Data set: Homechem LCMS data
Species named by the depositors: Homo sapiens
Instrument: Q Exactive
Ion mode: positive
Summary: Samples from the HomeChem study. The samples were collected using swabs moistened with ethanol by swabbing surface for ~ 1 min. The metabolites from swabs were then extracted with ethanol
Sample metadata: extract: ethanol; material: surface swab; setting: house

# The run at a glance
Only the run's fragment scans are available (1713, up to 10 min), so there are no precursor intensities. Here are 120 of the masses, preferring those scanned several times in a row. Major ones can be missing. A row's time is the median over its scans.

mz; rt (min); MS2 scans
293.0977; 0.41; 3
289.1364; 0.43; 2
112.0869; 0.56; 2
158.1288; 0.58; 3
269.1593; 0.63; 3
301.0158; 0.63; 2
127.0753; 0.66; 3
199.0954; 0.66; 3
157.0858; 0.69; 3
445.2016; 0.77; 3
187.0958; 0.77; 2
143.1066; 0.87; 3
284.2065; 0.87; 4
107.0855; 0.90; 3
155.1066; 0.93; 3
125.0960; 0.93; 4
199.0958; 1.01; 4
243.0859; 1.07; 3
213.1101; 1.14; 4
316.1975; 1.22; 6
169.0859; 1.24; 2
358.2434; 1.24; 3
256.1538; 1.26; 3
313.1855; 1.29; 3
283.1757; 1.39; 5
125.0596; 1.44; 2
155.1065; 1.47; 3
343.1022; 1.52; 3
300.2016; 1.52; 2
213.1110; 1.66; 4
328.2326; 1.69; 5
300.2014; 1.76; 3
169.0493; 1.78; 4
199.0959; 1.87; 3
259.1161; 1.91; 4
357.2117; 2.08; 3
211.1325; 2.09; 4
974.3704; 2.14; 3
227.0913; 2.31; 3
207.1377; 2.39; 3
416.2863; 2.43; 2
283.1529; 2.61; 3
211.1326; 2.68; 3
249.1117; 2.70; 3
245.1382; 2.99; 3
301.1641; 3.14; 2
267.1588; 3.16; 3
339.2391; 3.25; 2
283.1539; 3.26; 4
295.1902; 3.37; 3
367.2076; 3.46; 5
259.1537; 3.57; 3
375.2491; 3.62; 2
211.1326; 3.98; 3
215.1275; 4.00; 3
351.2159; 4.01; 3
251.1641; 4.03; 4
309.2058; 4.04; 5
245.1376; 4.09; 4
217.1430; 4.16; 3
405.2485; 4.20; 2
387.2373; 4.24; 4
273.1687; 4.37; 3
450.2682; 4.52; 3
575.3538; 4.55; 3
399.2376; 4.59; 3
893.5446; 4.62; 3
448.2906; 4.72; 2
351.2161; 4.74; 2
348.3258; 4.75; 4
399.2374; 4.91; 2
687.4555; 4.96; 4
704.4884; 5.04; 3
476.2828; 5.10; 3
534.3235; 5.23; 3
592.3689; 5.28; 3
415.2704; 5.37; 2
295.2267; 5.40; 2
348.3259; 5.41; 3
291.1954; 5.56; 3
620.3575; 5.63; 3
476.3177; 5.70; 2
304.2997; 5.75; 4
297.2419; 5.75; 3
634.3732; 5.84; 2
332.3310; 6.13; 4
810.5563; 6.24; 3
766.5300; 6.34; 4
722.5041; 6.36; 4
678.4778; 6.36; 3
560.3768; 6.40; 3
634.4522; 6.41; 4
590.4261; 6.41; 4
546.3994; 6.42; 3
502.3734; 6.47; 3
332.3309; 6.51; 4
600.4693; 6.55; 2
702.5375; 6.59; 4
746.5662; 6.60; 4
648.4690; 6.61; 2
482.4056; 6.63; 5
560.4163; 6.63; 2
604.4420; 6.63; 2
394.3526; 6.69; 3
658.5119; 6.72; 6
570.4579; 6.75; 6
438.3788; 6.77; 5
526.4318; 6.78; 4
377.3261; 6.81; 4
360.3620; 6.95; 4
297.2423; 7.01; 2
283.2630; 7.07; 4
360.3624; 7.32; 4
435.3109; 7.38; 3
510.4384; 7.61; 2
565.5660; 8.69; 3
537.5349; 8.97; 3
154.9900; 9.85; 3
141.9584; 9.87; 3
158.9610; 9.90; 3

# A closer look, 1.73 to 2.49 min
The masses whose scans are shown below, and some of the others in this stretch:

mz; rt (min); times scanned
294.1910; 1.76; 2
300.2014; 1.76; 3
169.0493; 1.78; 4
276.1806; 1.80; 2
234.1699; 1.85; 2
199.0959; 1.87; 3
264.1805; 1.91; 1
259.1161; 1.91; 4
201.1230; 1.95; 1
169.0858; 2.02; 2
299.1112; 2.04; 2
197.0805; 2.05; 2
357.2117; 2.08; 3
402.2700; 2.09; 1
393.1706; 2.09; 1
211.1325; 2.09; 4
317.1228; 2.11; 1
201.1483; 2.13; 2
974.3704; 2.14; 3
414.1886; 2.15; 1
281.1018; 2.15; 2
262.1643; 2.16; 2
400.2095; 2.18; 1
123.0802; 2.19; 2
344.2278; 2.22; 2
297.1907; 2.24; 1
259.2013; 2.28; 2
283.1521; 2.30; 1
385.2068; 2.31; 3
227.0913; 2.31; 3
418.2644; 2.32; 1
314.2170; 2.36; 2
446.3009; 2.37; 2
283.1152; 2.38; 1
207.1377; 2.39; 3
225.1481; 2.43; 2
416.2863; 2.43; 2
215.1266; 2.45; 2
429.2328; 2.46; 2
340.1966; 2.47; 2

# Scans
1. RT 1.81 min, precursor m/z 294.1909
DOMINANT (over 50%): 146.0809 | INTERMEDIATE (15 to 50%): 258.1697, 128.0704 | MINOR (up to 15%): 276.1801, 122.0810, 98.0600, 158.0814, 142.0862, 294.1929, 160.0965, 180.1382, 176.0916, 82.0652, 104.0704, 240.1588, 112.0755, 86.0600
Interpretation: Ion formula C13H28NO6+; adduct and structure open. (p = 1.00).
Peak assignments:
  82.0652 C5H8N+
  98.0600 C5H8NO+
  104.0704 C4H10NO2+
  112.0755 C6H10NO+
  122.0810 C4H12NO3+
  128.0704 C6H10NO2+
  142.0862 C7H12NO2+
  146.0809 C6H12NO3+
  158.0814 C7H12NO3+
  160.0965 C7H14NO3+
  176.0916 C7H14NO4+
  180.1382 C11H18NO+
  240.1588 C13H22NO3+
  258.1697 C13H24NO4+
  276.1801 C13H26NO5+
  294.1929 C13H28NO6+ (precursor)

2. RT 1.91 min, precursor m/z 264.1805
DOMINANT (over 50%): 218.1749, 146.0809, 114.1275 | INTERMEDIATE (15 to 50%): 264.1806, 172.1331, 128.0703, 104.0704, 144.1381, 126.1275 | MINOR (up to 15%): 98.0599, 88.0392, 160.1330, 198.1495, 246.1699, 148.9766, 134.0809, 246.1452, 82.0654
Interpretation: C12H26NO5+; most likely C12H25NO5 as [M+H]+. No structure assigned. (p = 0.92).
Peak assignments:
  88.0392 C3H6NO2+
  98.0599 C5H8NO+
  104.0704 C4H10NO2+
  114.1275 C7H16N+
  126.1275 C8H16N+
  128.0703 C6H10NO2+
  144.1381 C8H18NO+
  146.0809 C6H12NO3+
  160.1330 C8H18NO2+
  172.1331 C9H18NO2+
  198.1495 C11H20NO2+
  218.1749 C11H24NO3+
  246.1699 C12H24NO4+
  264.1806 C12H26NO5+ (precursor)

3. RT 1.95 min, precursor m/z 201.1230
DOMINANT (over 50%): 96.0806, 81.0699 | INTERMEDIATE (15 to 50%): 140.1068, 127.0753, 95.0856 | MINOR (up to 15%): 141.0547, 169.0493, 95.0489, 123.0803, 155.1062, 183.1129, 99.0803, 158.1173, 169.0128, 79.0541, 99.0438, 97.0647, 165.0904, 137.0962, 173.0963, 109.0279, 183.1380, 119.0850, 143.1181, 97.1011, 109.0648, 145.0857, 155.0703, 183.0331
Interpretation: Ion formula C9H17N2O3+; adduct and structure open. (p = 0.98).
Peak assignments:
  79.0541 C6H7+
  81.0699 C6H9+
  95.0489 C6H7O+
  95.0856 C7H11+
  96.0806 C6H10N+
  97.0647 C6H9O+
  99.0438 C5H7O2+
  99.0803 C6H11O+
  109.0279 C6H5O2+
  123.0803 C8H11O+
  127.0753 C7H11O2+
  140.1068 C8H14NO+
  141.0547 C7H9O3+
  158.1173 C8H16NO2+
  183.1129 C9H15N2O2+

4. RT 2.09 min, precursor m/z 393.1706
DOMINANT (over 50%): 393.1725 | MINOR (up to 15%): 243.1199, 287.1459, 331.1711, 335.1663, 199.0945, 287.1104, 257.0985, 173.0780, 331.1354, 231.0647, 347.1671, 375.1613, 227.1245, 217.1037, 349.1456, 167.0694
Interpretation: C15H30NaO10+; most likely C15H30O10 as [M+Na]+. No structure assigned. (p = 0.98).
Peak assignments:
  167.0694 C9H11O3+
  173.0780 C6H14NaO4+
  199.0945 C8H16NaO4+
  217.1037 C8H18NaO5+
  227.1245 C10H20NaO4+
  243.1199 C10H20NaO5+
  257.0985 C10H18NaO6+
  287.1104 C11H20NaO7+
  287.1459 C12H24NaO6+
  331.1354 C13H24NaO8+
  331.1711 C14H28NaO7+
  335.1663 C13H28NaO8+
  347.1671 C14H28NaO8+
  349.1456 C13H26NaO9+
  375.1613 C15H28NaO9+
  393.1725 C15H30NaO10+ (precursor)
Structure candidates for C15H30O10 [M+Na]+, most likely first:
  O=C(O)OCCOCCOCCOCCOCCOCCOCCO 0.11
  O=C(O)C(O)COCCOCCOCCOCCOCCOCCO (in silico) 0.07
  other 0.82

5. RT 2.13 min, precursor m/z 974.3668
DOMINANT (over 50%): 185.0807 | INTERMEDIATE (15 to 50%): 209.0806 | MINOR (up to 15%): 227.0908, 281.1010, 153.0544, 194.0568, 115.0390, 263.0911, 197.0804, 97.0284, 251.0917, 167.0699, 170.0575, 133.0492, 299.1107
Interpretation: Best ion formula, uncertain: C40H64NO26+. (p = 0.67).
Peak assignments:
  97.0284 C5H5O2+
  115.0390 C5H7O3+
  133.0492 C5H9O4+
  153.0544 C8H9O3+
  167.0699 C9H11O3+
  185.0807 C9H13O4+
  197.0804 C10H13O4+
  209.0806 C11H13O4+
  227.0908 C11H15O5+
  251.0917 C13H15O5+
  263.0911 C14H15O5+
  281.1010 C14H17O6+

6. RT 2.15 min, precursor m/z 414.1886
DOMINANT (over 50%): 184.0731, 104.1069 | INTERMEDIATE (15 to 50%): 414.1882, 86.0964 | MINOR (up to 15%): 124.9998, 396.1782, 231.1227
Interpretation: A weak lead: LPC 8:1;O2, C16H32NO9P, [M+H]+. (p = 0.68).
Peak assignments:
  86.0964 C5H12N+
  104.1069 C5H14NO+
  124.9998 C2H6O4P+
  184.0731 C5H15NO4P+
  396.1782 C16H31NO8P+
  414.1882 C16H33NO9P+ (precursor)

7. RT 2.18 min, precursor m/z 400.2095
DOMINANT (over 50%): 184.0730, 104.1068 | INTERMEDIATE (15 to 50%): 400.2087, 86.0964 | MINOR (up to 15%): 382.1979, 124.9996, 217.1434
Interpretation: A weak lead: LPC 8:0;O, C16H34NO8P, [M+H]+. (p = 0.62).
Peak assignments:
  86.0964 C5H12N+
  104.1068 C5H14NO+
  124.9996 C2H6O4P+
  184.0730 C5H15NO4P+
  217.1434 C11H21O4+
  382.1979 C16H33NO7P+
  400.2087 C16H35NO8P+ (precursor)

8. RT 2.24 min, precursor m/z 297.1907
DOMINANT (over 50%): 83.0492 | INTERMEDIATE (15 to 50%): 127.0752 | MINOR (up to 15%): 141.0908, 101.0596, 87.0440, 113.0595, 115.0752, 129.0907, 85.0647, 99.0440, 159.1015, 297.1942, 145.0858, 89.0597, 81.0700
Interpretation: Best ion formula, uncertain: C13H29O7+. (p = 0.59).
Peak assignments:
  83.0492 C5H7O+
  85.0647 C5H9O+
  87.0440 C4H7O2+
  99.0440 C5H7O2+
  101.0596 C5H9O2+
  113.0595 C6H9O2+
  115.0752 C6H11O2+
  127.0752 C7H11O2+
  129.0907 C7H13O2+
  141.0908 C8H13O2+
  145.0858 C7H13O3+
  159.1015 C8H15O3+

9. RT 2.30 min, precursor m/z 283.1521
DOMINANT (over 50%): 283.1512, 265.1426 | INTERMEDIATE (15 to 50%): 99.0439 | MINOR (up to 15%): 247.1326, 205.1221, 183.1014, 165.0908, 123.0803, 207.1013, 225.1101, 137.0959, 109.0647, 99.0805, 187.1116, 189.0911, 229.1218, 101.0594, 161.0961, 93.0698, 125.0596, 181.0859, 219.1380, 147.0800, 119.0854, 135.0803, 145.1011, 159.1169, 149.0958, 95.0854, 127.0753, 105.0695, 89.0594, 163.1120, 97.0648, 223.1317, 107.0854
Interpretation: Precursor loses H2O to 265.1426. Small ions: 159.1169 C12H15+, 149.0958 C10H13O+, 145.1011 C11H13+, 137.0959 C9H13O+, 127.0753 C7H11O2+, 125.0596 C7H9O2+, 123.0803 C8H11O+, 119.0854 C9H11+, 109.0647 C7H9O+, 101.0594 C5H9O2+, 99.0805 C6H11O+, 99.0439 C5H7O2+, 95.0854 C7H11+, 93.0698 C7H9+.

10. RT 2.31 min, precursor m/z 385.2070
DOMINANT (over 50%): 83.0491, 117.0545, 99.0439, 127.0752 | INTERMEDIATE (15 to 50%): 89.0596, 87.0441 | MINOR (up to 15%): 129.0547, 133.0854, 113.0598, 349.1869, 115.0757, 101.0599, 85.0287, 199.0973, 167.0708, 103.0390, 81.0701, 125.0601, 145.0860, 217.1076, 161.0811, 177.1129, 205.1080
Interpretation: Best ion formula, uncertain: C16H33O10+. (p = 0.52).
Peak assignments:
  81.0701 C6H9+
  83.0491 C5H7O+
  85.0287 C4H5O2+
  87.0441 C4H7O2+
  89.0596 C4H9O2+
  99.0439 C5H7O2+
  101.0599 C5H9O2+
  103.0390 C4H7O3+
  113.0598 C6H9O2+
  115.0757 C6H11O2+
  117.0545 C5H9O3+
  127.0752 C7H11O2+
  129.0547 C6H9O3+
  133.0854 C6H13O3+
  167.0708 C9H11O3+
  199.0973 C10H15O4+

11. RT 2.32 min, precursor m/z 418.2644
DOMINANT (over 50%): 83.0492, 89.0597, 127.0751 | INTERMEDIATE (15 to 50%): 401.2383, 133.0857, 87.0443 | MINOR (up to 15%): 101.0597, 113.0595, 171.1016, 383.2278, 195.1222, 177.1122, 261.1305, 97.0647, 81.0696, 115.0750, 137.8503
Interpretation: C17H40NO10+; most likely C17H36O10 as [M+NH4]+. No structure assigned. (p = 0.97).
Peak assignments:
  83.0492 C5H7O+
  87.0443 C4H7O2+
  89.0597 C4H9O2+
  101.0597 C5H9O2+
  113.0595 C6H9O2+
  127.0751 C7H11O2+
  133.0857 C6H13O3+
  171.1016 C9H15O3+
  177.1122 C8H17O4+
  195.1222 C8H19O5+
  383.2278 C17H35O9+
  401.2383 C17H37O10+

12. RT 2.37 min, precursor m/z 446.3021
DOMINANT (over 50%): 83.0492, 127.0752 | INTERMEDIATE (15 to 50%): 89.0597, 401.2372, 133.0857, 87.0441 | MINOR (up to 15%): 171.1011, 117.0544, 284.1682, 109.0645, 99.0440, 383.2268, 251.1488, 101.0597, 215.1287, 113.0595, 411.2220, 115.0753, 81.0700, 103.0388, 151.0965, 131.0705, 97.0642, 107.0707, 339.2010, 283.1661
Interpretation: Ranked ion formulas (unconfirmed): C23H45NO5P+ 0.11. Small ions: 133.0857 C6H13O3+, 127.0752 C7H11O2+, 117.0544 C5H9O3+, 109.0645 C7H9O+, 101.0597 C5H9O2+, 99.0440 C5H7O2+, 89.0597 C4H9O2+, 87.0441 C4H7O2+, 83.0492 C5H7O+.

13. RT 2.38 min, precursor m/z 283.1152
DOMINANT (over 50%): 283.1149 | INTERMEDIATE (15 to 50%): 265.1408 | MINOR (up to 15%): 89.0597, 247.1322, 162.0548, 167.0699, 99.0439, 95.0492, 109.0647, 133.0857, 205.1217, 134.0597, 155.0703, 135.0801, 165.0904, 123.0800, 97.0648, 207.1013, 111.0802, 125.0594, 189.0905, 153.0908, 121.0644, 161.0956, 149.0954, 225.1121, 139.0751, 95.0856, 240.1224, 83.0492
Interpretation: Ion formula C12H20NaO6+; adduct and structure open. A better scan would help confirm this.

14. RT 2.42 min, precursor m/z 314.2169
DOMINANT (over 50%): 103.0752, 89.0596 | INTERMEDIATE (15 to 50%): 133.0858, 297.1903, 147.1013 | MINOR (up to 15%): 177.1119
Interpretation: Likely hexaethylene glycol monomethyl ether, COCCOCCOCCOCCOCCOCCO (C13H28O7, [M+NH4]+). (p = 0.80).
Peak assignments:
  89.0596 C4H9O2+
  103.0752 C5H11O2+
  133.0858 C6H13O3+
  147.1013 C7H15O3+
  297.1903 C13H29O7+
Structure candidates for C13H28O7 [M+NH4]+, most likely first:
  hexaethylene glycol monomethyl ether, COCCOCCOCCOCCOCCOCCO 0.80
  other 0.20

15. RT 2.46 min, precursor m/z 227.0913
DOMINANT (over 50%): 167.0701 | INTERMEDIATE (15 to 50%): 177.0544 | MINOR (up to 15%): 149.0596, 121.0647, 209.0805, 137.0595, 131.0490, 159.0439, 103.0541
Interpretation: C11H15O5+; most likely C11H14O5 as [M+H]+. No structure assigned. (p = 0.98).
Peak assignments:
  121.0647 C8H9O+
  131.0490 C9H7O+
  137.0595 C8H9O2+
  149.0596 C9H9O2+
  159.0439 C10H7O2+
  167.0701 C9H11O3+
  177.0544 C10H9O3+
  209.0805 C11H13O4+

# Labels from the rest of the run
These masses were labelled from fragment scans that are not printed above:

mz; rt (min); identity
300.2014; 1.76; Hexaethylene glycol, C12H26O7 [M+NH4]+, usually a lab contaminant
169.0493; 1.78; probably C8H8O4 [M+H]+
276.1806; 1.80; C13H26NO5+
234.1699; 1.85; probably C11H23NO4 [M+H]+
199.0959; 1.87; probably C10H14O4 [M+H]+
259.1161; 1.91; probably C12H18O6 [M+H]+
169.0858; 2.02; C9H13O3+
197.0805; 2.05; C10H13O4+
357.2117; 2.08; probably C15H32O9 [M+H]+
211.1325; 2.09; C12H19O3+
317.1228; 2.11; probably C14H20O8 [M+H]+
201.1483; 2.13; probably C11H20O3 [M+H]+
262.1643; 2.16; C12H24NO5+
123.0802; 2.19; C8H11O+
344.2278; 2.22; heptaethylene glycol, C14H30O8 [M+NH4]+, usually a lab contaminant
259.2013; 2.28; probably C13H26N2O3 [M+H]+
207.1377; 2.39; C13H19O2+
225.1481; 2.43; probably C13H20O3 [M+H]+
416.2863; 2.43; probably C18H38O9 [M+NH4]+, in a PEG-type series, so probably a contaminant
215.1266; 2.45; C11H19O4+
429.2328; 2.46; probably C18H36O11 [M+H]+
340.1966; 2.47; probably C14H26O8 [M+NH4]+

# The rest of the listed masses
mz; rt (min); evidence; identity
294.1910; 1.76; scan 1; C13H28NO6+
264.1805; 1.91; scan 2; probably C12H25NO5 [M+H]+
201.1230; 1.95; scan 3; C9H17N2O3+
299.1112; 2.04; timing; probably [M+H-H2O]+ of the molecule that gives 317.1228 (C14H20O8)
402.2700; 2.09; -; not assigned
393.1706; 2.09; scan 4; probably C15H30O10 [M+Na]+
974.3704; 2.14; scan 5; tentatively C40H64NO26+
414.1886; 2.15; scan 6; tentatively LPC 8:1;O2, C16H32NO9P [M+H]+
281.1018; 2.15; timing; probably [M+H-2H2O]+ of the molecule that gives 317.1228 (C14H20O8)
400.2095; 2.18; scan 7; tentatively LPC 8:0;O, C16H34NO8P [M+H]+
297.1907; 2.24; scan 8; tentatively C13H29O7+, in a PEG-type series, so probably a contaminant
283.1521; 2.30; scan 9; not assigned
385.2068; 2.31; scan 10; tentatively C16H33O10+
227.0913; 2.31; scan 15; probably C11H14O5 [M+H]+
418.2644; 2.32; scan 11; probably C17H36O10 [M+NH4]+
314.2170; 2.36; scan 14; likely hexaethylene glycol monomethyl ether, C13H28O7 [M+NH4]+, usually a lab contaminant
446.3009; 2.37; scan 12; not assigned
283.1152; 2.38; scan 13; probably C12H20NaO6+

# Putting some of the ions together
- At 2.11 min, 3 masses probably come from one molecule, C14H20O8: 317.1228 [M+H]+, 299.1112 [M+H-H2O]+ and 281.1018 [M+H-2H2O]+.